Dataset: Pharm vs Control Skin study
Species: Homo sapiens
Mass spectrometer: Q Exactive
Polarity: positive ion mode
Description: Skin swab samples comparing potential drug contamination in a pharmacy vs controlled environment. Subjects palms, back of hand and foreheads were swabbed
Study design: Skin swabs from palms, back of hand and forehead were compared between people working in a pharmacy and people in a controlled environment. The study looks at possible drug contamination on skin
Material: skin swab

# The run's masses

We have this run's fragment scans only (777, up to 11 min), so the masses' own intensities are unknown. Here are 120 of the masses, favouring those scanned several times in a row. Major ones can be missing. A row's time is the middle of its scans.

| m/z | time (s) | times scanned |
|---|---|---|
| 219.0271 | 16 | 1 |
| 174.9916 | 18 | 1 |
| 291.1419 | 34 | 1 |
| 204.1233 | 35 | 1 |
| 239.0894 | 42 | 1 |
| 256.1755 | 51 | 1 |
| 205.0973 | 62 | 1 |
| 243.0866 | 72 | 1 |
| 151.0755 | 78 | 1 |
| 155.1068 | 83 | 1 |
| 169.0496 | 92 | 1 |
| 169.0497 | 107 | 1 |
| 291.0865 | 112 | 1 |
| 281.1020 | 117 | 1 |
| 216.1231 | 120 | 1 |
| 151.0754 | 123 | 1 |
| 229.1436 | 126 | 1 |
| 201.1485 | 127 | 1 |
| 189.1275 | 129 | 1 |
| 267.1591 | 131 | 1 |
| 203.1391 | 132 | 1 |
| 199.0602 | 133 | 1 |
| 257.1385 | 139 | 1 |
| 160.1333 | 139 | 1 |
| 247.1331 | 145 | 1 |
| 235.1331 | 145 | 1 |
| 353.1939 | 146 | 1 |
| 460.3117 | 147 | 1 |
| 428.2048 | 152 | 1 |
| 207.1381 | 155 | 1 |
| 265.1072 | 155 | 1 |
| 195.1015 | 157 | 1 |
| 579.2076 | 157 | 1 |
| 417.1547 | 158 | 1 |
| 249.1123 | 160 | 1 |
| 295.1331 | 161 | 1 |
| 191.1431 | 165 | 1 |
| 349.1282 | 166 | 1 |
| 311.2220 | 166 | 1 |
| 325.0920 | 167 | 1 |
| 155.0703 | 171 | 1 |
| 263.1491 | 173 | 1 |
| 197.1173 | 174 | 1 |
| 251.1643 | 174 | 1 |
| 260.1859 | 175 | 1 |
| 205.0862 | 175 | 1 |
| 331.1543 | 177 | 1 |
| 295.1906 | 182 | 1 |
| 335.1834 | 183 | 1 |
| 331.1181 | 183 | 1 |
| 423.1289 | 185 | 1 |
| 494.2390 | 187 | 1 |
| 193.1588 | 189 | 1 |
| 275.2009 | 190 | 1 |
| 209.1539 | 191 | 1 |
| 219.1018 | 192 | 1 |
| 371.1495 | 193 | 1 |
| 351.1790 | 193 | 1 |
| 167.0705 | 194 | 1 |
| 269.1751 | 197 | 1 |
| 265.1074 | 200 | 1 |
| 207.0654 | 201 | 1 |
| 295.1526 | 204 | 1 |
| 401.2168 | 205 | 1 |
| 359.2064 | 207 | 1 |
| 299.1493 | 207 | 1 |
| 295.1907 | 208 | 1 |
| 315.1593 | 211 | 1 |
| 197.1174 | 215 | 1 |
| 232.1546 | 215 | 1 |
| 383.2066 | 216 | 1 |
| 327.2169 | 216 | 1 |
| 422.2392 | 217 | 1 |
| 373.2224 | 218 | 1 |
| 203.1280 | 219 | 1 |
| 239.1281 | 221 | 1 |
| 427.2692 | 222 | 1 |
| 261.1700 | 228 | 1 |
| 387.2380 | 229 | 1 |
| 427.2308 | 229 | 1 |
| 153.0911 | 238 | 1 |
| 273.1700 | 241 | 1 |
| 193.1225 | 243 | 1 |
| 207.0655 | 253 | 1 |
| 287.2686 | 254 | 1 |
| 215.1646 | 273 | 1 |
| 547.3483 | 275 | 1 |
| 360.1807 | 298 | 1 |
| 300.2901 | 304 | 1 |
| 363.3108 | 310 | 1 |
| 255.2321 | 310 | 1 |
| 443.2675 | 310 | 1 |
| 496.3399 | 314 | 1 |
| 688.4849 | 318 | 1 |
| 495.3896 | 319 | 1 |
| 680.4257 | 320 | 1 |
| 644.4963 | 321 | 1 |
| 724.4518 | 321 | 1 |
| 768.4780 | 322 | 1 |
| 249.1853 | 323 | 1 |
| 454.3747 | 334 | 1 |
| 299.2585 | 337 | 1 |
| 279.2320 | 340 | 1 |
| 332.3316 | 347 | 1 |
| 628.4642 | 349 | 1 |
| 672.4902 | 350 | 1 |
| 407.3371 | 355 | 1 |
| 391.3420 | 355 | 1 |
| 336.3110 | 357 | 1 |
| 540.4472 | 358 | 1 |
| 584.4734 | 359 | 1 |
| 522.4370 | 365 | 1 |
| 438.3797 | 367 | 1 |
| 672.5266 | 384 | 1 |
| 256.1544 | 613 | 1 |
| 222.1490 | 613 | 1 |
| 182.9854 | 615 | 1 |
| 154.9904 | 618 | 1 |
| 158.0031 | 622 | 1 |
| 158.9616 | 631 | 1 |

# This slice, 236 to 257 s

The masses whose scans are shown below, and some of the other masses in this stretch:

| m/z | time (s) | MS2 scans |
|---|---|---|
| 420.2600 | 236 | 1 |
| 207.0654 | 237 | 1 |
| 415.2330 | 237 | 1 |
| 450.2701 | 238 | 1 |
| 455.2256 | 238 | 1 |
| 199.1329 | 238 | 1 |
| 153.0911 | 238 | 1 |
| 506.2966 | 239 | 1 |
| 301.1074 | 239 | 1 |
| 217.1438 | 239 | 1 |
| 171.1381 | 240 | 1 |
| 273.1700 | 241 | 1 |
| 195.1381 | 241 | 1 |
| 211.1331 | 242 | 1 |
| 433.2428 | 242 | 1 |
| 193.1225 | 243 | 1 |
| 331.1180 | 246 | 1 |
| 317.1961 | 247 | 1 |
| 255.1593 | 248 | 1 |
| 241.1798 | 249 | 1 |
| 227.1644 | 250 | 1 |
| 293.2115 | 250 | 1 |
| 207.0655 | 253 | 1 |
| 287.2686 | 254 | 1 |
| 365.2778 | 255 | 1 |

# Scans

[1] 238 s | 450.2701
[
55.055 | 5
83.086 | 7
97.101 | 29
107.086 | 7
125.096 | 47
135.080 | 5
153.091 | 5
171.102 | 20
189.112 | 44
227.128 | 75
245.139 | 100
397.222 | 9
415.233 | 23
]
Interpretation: Tentative composition C21H40NO9+.
Peak formulas, by exact mass: 55.055 = C4H7+ | 83.086 = C6H11+ | 97.101 = C7H13+ | 107.086 = C8H11+ | 125.096 = C8H13O+ | 135.080 = C9H11O+ | 153.091 = C9H13O2+ | 171.102 = C9H15O3+ | 189.112 = C9H17O4+ | 227.128 = C12H19O4+ | 245.139 = C12H21O5+ | 397.222 = C21H33O7+ | 415.233 = C21H35O8+

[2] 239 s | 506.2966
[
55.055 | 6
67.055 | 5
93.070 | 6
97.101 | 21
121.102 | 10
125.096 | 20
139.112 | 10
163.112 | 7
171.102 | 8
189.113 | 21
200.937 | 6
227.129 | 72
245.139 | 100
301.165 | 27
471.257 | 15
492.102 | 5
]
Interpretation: Composition C24H44NO10+; not identified further.
Peak formulas, by exact mass: 55.055 = C4H7+ | 67.055 = C5H7+ | 93.070 = C7H9+ | 97.101 = C7H13+ | 121.102 = C9H13+ | 125.096 = C8H13O+ | 139.112 = C9H15O+ | 163.112 = C11H15O+ | 171.102 = C9H15O3+ | 189.113 = C9H17O4+ | 227.129 = C12H19O4+ | 245.139 = C12H21O5+ | 301.165 = C15H25O6+

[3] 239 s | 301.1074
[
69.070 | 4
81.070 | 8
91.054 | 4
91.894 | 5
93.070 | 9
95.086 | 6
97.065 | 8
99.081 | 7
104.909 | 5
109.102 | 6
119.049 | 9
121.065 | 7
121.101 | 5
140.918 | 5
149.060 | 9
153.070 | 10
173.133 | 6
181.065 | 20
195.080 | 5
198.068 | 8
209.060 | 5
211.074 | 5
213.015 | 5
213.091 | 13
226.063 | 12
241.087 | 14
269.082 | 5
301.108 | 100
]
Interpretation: Tentatively COc1cc(C=Cc2cc(C=O)c(O)c(OC)c2)ccc1O or a related isomer (C17H16O5, [M+H]+).
Structure candidates for C17H16O5 [M+H]+, most likely first: COc1cc(C=Cc2cc(C=O)c(O)c(OC)c2)ccc1O: 0.21 | none of these: 0.79
Peak formulas, by exact mass: 69.070 = C5H9+ | 81.070 = C6H9+ | 91.054 = C7H7+ | 93.070 = C7H9+ | 95.086 = C7H11+ | 97.065 = C6H9O+ | 99.081 = C6H11O+ | 119.049 = C8H7O+ | 121.065 = C8H9O+ | 121.101 = C9H13+ | 149.060 = C9H9O2+ | 153.070 = C12H9+ | 181.065 = C13H9O+ | 195.080 = C14H11O+ | 198.068 = C13H10O2+• | 209.060 = C14H9O2+ | 213.091 = C14H13O2+ | 226.063 = C14H10O3+• | 241.087 = C15H13O3+ | 269.082 = C16H13O4+ | 301.108 = C17H17O5+ (precursor)

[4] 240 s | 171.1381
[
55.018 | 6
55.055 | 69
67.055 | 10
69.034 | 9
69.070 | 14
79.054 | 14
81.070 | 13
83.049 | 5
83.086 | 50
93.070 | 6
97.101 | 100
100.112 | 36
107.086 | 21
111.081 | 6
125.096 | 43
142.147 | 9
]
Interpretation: Composition C10H19O2+; not identified further. Possibly formed in the source.
Peak formulas, by exact mass: 55.018 = C3H3O+ | 55.055 = C4H7+ | 67.055 = C5H7+ | 69.034 = C4H5O+ | 69.070 = C5H9+ | 79.054 = C6H7+ | 81.070 = C6H9+ | 83.049 = C5H7O+ | 83.086 = C6H11+ | 93.070 = C7H9+ | 97.101 = C7H13+ | 107.086 = C8H11+ | 111.081 = C7H11O+ | 125.096 = C8H13O+

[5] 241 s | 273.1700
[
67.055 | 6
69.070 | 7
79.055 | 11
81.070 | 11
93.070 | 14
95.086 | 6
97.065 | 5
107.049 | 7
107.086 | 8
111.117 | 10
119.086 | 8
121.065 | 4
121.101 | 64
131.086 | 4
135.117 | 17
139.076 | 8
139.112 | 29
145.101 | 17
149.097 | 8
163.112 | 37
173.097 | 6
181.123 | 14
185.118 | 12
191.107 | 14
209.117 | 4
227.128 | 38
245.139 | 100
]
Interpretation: Ion C14H25O5+, likely [M+H]+ of C14H24O5; structure open.
Peak formulas, by exact mass: 67.055 = C5H7+ | 69.070 = C5H9+ | 79.055 = C6H7+ | 81.070 = C6H9+ | 93.070 = C7H9+ | 95.086 = C7H11+ | 97.065 = C6H9O+ | 107.049 = C7H7O+ | 107.086 = C8H11+ | 111.117 = C8H15+ | 119.086 = C9H11+ | 121.065 = C8H9O+ | 121.101 = C9H13+ | 131.086 = C10H11+ | 135.117 = C10H15+ | 139.076 = C8H11O2+ | 139.112 = C9H15O+ | 145.101 = C11H13+ | 149.097 = C10H13O+ | 163.112 = C11H15O+ | 173.097 = C12H13O+ | 181.123 = C11H17O2+ | 185.118 = C10H17O3+ | 191.107 = C12H15O2+ | 209.117 = C12H17O3+ | 227.128 = C12H19O4+ | 245.139 = C12H21O5+

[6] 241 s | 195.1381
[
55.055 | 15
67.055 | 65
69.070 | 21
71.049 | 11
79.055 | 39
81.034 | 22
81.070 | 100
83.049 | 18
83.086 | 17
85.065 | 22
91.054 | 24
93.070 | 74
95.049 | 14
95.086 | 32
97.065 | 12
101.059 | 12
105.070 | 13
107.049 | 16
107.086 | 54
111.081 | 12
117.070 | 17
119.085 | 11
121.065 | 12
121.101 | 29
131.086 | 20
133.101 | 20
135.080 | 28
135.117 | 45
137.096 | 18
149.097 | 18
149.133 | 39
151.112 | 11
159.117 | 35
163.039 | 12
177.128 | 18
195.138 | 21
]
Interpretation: Composition C12H19O2+; not identified further.
Peak formulas, by exact mass: 55.055 = C4H7+ | 67.055 = C5H7+ | 69.070 = C5H9+ | 71.049 = C4H7O+ | 79.055 = C6H7+ | 81.034 = C5H5O+ | 81.070 = C6H9+ | 83.049 = C5H7O+ | 83.086 = C6H11+ | 85.065 = C5H9O+ | 91.054 = C7H7+ | 93.070 = C7H9+ | 95.049 = C6H7O+ | 95.086 = C7H11+ | 97.065 = C6H9O+ | 101.059 = C5H9O2+ | 105.070 = C8H9+ | 107.049 = C7H7O+ | 107.086 = C8H11+ | 111.081 = C7H11O+ | 117.070 = C9H9+ | 119.085 = C9H11+ | 121.065 = C8H9O+ | 121.101 = C9H13+ | 131.086 = C10H11+ | 133.101 = C10H13+ | 135.080 = C9H11O+ | 135.117 = C10H15+ | 137.096 = C9H13O+ | 149.097 = C10H13O+ | 149.133 = C11H17+ | 151.112 = C10H15O+ | 159.117 = C12H15+ | 177.128 = C12H17O+ | 195.138 = C12H19O2+ (precursor)

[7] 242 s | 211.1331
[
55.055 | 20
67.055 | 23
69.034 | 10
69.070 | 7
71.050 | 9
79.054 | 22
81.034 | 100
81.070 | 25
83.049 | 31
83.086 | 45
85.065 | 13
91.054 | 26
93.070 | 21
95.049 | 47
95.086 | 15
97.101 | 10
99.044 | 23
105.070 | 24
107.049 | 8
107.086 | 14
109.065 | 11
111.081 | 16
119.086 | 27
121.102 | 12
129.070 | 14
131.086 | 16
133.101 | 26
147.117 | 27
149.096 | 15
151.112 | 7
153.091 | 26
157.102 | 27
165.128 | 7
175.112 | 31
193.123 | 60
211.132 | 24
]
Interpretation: Composition C12H19O3+; not identified further.
Peak formulas, by exact mass: 55.055 = C4H7+ | 67.055 = C5H7+ | 69.034 = C4H5O+ | 69.070 = C5H9+ | 71.050 = C4H7O+ | 79.054 = C6H7+ | 81.034 = C5H5O+ | 81.070 = C6H9+ | 83.049 = C5H7O+ | 83.086 = C6H11+ | 85.065 = C5H9O+ | 91.054 = C7H7+ | 93.070 = C7H9+ | 95.049 = C6H7O+ | 95.086 = C7H11+ | 97.101 = C7H13+ | 99.044 = C5H7O2+ | 105.070 = C8H9+ | 107.049 = C7H7O+ | 107.086 = C8H11+ | 109.065 = C7H9O+ | 111.081 = C7H11O+ | 119.086 = C9H11+ | 121.102 = C9H13+ | 129.070 = C10H9+ | 131.086 = C10H11+ | 133.101 = C10H13+ | 147.117 = C11H15+ | 149.096 = C10H13O+ | 151.112 = C10H15O+ | 153.091 = C9H13O2+ | 157.102 = C12H13+ | 165.128 = C11H17O+ | 175.112 = C12H15O+ | 193.123 = C12H17O2+ | 211.132 = C12H19O3+ (precursor)

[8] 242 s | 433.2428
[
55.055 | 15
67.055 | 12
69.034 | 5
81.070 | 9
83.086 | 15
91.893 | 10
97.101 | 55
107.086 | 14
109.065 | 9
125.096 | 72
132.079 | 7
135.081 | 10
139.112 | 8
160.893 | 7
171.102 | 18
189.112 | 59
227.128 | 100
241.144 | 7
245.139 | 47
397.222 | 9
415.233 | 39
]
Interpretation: Tentative composition C21H37O9+.
Peak formulas, by exact mass: 55.055 = C4H7+ | 67.055 = C5H7+ | 69.034 = C4H5O+ | 81.070 = C6H9+ | 83.086 = C6H11+ | 97.101 = C7H13+ | 107.086 = C8H11+ | 109.065 = C7H9O+ | 125.096 = C8H13O+ | 135.081 = C9H11O+ | 139.112 = C9H15O+ | 171.102 = C9H15O3+ | 189.112 = C9H17O4+ | 227.128 = C12H19O4+ | 241.144 = C13H21O4+ | 245.139 = C12H21O5+ | 397.222 = C21H33O7+ | 415.233 = C21H35O8+

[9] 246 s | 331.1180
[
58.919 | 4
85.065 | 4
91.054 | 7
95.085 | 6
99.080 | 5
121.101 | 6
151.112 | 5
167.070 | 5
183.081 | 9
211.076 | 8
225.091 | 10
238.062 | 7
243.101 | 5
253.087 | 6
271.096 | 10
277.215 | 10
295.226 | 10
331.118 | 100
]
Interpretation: Tentative composition C18H19O6+.
Structure candidates for C18H18O6 [M+H]+, most likely first: COc1c2c(c(C=O)c3c(COC(C)=O)coc13)C(C)C(O)C=C2: 0.16 | 1beta-hydroxy-2alpha-hydro-asterogynin A, COC1C(=O)CC2(O)C(=O)c3c(ccc4c3CCC4=O)C2(C)C1O: 0.08 | COc1ccccc1C(CC(=O)O)c1c(OC)cccc1C(=O)O: 0.04 | none of these: 0.72
Peak formulas, by exact mass: 85.065 = C5H9O+ | 91.054 = C7H7+ | 95.085 = C7H11+ | 99.080 = C6H11O+ | 121.101 = C9H13+ | 151.112 = C10H15O+ | 167.070 = C9H11O3+ | 183.081 = C13H11O+ | 211.076 = C14H11O2+ | 225.091 = C15H13O2+ | 238.062 = C15H10O3+• | 331.118 = C18H19O6+ (precursor)

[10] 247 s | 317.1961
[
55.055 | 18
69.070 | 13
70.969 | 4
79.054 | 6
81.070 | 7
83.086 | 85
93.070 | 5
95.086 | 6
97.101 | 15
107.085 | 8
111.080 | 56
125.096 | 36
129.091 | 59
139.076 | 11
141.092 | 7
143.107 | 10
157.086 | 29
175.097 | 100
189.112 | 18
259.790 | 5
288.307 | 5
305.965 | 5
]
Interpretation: Ion C16H29O6+, likely [M+H]+ of C16H28O6; structure open.
Structure candidates for C16H28O6 [M+H]+, most likely first: O=C(O)CCCCCCCOC(=O)CCCCCCC(=O)O (in silico): 0.14 | CCC(CCCC(=O)O)COC(=O)CCCCCCC(=O)O (in silico): 0.04 | none of these: 0.82
Peak formulas, by exact mass: 55.055 = C4H7+ | 69.070 = C5H9+ | 79.054 = C6H7+ | 81.070 = C6H9+ | 83.086 = C6H11+ | 93.070 = C7H9+ | 95.086 = C7H11+ | 97.101 = C7H13+ | 107.085 = C8H11+ | 111.080 = C7H11O+ | 125.096 = C8H13O+ | 129.091 = C7H13O2+ | 139.076 = C8H11O2+ | 141.092 = C8H13O2+ | 143.107 = C8H15O2+ | 157.086 = C8H13O3+ | 175.097 = C8H15O4+ | 189.112 = C9H17O4+

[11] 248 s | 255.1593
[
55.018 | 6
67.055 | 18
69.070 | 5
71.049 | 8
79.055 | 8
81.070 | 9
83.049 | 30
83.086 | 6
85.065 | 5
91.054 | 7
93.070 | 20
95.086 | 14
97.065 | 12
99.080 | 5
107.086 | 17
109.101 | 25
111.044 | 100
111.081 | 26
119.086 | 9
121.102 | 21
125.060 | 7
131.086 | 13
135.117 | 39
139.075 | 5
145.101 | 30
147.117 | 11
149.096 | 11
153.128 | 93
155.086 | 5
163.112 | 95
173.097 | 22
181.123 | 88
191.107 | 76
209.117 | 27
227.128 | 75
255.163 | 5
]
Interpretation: Ion C14H23O4+, likely [M+H]+ of C14H22O4; structure open.
Structure candidates for C14H22O4 [M+H]+, most likely first: ethyl 7-(3-hydroxy-5-oxocyclopenten-1-yl)heptanoate, CCOC(=O)CCCCCCC1=CC(O)CC1=O: 0.10 | ethyl 7-(2,5-dioxocyclopentyl)heptanoate, CCOC(=O)CCCCCCC1C(=O)CCC1=O: 0.10 | none of these: 0.80
Peak formulas, by exact mass: 55.018 = C3H3O+ | 67.055 = C5H7+ | 69.070 = C5H9+ | 71.049 = C4H7O+ | 79.055 = C6H7+ | 81.070 = C6H9+ | 83.049 = C5H7O+ | 83.086 = C6H11+ | 85.065 = C5H9O+ | 91.054 = C7H7+ | 93.070 = C7H9+ | 95.086 = C7H11+ | 97.065 = C6H9O+ | 99.080 = C6H11O+ | 107.086 = C8H11+ | 109.101 = C8H13+ | 111.044 = C6H7O2+ | 111.081 = C7H11O+ | 119.086 = C9H11+ | 121.102 = C9H13+ | 125.060 = C7H9O2+ | 131.086 = C10H11+ | 135.117 = C10H15+ | 139.075 = C8H11O2+ | 145.101 = C11H13+ | 147.117 = C11H15+ | 149.096 = C10H13O+ | 153.128 = C10H17O+ | 155.086 = C12H11+ | 163.112 = C11H15O+ | 173.097 = C12H13O+ | 181.123 = C11H17O2+ | 191.107 = C12H15O2+ | 209.117 = C12H17O3+ | 227.128 = C12H19O4+

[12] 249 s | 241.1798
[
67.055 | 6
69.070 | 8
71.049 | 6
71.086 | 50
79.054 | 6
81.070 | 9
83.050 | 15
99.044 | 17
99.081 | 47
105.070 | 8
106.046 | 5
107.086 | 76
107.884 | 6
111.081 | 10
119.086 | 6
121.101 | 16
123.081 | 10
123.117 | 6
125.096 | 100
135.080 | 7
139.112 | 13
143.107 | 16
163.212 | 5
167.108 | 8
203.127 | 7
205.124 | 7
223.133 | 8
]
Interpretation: Composition C14H25O3+; not identified further.
Peak formulas, by exact mass: 67.055 = C5H7+ | 69.070 = C5H9+ | 71.049 = C4H7O+ | 71.086 = C5H11+ | 79.054 = C6H7+ | 81.070 = C6H9+ | 83.050 = C5H7O+ | 99.044 = C5H7O2+ | 99.081 = C6H11O+ | 105.070 = C8H9+ | 107.086 = C8H11+ | 111.081 = C7H11O+ | 119.086 = C9H11+ | 121.101 = C9H13+ | 123.081 = C8H11O+ | 123.117 = C9H15+ | 125.096 = C8H13O+ | 139.112 = C9H15O+ | 143.107 = C8H15O2+ | 167.108 = C10H15O2+

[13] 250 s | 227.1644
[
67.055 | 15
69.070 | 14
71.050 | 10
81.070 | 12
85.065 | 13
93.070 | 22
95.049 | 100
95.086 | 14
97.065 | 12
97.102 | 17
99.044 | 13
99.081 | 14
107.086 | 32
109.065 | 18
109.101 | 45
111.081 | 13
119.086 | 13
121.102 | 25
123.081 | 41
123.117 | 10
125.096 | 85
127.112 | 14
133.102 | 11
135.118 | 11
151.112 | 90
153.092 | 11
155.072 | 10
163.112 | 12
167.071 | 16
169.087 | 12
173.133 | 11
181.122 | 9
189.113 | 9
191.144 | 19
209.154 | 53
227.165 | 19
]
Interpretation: Composition C13H23O3+; not identified further.
Peak formulas, by exact mass: 67.055 = C5H7+ | 69.070 = C5H9+ | 71.050 = C4H7O+ | 81.070 = C6H9+ | 85.065 = C5H9O+ | 93.070 = C7H9+ | 95.049 = C6H7O+ | 95.086 = C7H11+ | 97.065 = C6H9O+ | 97.102 = C7H13+ | 99.044 = C5H7O2+ | 99.081 = C6H11O+ | 107.086 = C8H11+ | 109.065 = C7H9O+ | 109.101 = C8H13+ | 111.081 = C7H11O+ | 119.086 = C9H11+ | 121.102 = C9H13+ | 123.081 = C8H11O+ | 123.117 = C9H15+ | 125.096 = C8H13O+ | 127.112 = C8H15O+ | 133.102 = C10H13+ | 135.118 = C10H15+ | 151.112 = C10H15O+ | 153.092 = C9H13O2+ | 163.112 = C11H15O+ | 169.087 = C9H13O3+ | 173.133 = C13H17+ | 181.122 = C11H17O2+ | 191.144 = C13H19O+ | 209.154 = C13H21O2+ | 227.165 = C13H23O3+ (precursor)

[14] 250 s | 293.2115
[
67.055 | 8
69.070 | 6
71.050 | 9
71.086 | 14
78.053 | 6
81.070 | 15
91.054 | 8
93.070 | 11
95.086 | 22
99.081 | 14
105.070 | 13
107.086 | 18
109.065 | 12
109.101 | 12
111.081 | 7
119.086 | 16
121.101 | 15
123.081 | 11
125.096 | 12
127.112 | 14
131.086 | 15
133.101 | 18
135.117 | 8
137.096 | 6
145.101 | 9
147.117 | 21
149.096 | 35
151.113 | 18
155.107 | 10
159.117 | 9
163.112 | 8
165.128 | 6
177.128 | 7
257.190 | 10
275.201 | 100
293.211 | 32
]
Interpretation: Composition C18H29O3+; not identified further.
Peak formulas, by exact mass: 67.055 = C5H7+ | 69.070 = C5H9+ | 71.050 = C4H7O+ | 71.086 = C5H11+ | 81.070 = C6H9+ | 91.054 = C7H7+ | 93.070 = C7H9+ | 95.086 = C7H11+ | 99.081 = C6H11O+ | 105.070 = C8H9+ | 107.086 = C8H11+ | 109.065 = C7H9O+ | 109.101 = C8H13+ | 111.081 = C7H11O+ | 119.086 = C9H11+ | 121.101 = C9H13+ | 123.081 = C8H11O+ | 125.096 = C8H13O+ | 127.112 = C8H15O+ | 131.086 = C10H11+ | 133.101 = C10H13+ | 135.117 = C10H15+ | 137.096 = C9H13O+ | 145.101 = C11H13+ | 147.117 = C11H15+ | 149.096 = C10H13O+ | 151.113 = C10H15O+ | 155.107 = C9H15O2+ | 159.117 = C12H15+ | 163.112 = C11H15O+ | 165.128 = C11H17O+ | 177.128 = C12H17O+ | 257.190 = C18H25O+ | 275.201 = C18H27O2+ | 293.211 = C18H29O3+ (precursor)

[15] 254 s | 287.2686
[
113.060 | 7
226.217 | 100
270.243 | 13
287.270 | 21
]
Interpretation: Ion C16H35N2O2+, likely [M+H]+ of C16H34N2O2; structure open.
Peak formulas, by exact mass: 113.060 = C6H9O2+ | 226.217 = C14H28NO+ | 270.243 = C16H32NO2+ | 287.270 = C16H35N2O2+ (precursor)

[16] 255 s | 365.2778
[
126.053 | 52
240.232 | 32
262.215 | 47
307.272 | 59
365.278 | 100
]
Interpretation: Lauramidopropyl betaine, CCCCCCCCCCCC(=O)NCCC[N+](C)(C)CC(=O)[O-] or a close isomer (C19H38N2O3, [M+Na]+).
Peak formulas, by exact mass: 126.053 = C4H9NNaO2+ | 240.232 = C15H30NO+ | 262.215 = C15H29NNaO+ | 307.272 = C17H36N2NaO+ | 365.278 = C19H38N2NaO3+ (precursor)

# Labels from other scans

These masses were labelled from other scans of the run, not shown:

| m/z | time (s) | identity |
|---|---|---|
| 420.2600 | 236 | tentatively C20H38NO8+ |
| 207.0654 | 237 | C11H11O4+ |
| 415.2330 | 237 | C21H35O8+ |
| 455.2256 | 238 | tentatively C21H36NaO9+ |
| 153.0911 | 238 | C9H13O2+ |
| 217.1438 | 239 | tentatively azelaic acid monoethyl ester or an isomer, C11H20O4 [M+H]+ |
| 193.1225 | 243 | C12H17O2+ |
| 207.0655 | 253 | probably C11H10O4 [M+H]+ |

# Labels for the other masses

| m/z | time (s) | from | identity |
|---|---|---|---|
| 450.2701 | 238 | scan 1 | tentatively C21H40NO9+ |
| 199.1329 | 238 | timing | probably [M+H-H2O]+ of the molecule that gives 217.1438 (tentatively azelaic acid monoethyl ester or an isomer) |
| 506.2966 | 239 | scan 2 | C24H44NO10+ |
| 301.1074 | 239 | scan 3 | tentatively COc1cc(C=Cc2cc(C=O)c(O)c(OC)c2)ccc1O or an isomer, C17H16O5 [M+H]+ |
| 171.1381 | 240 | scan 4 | C10H19O2+ |
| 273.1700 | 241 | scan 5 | probably C14H24O5 [M+H]+ |
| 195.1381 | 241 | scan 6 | C12H19O2+ |
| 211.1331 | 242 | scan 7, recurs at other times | C12H19O3+ (perhaps background, or a peak's tail) |
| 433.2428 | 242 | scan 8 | tentatively C21H37O9+ |
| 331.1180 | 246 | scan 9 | tentatively C18H19O6+ |
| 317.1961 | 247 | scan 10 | probably C16H28O6 [M+H]+ |
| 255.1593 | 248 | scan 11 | probably C14H22O4 [M+H]+ |
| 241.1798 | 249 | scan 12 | C14H25O3+ |
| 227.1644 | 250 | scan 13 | C13H23O3+ |
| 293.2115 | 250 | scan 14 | C18H29O3+ |
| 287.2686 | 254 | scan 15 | probably C16H34N2O2 [M+H]+ |
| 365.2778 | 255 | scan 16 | Lauramidopropyl betaine or an isomer, C19H38N2O3 [M+Na]+, usually a lab contaminant |

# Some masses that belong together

- At 239 s, 2 masses probably come from one molecule, tentatively azelaic acid monoethyl ester or an isomer (C11H20O4): 217.1438 [M+H]+ and 199.1329 [M+H-H2O]+.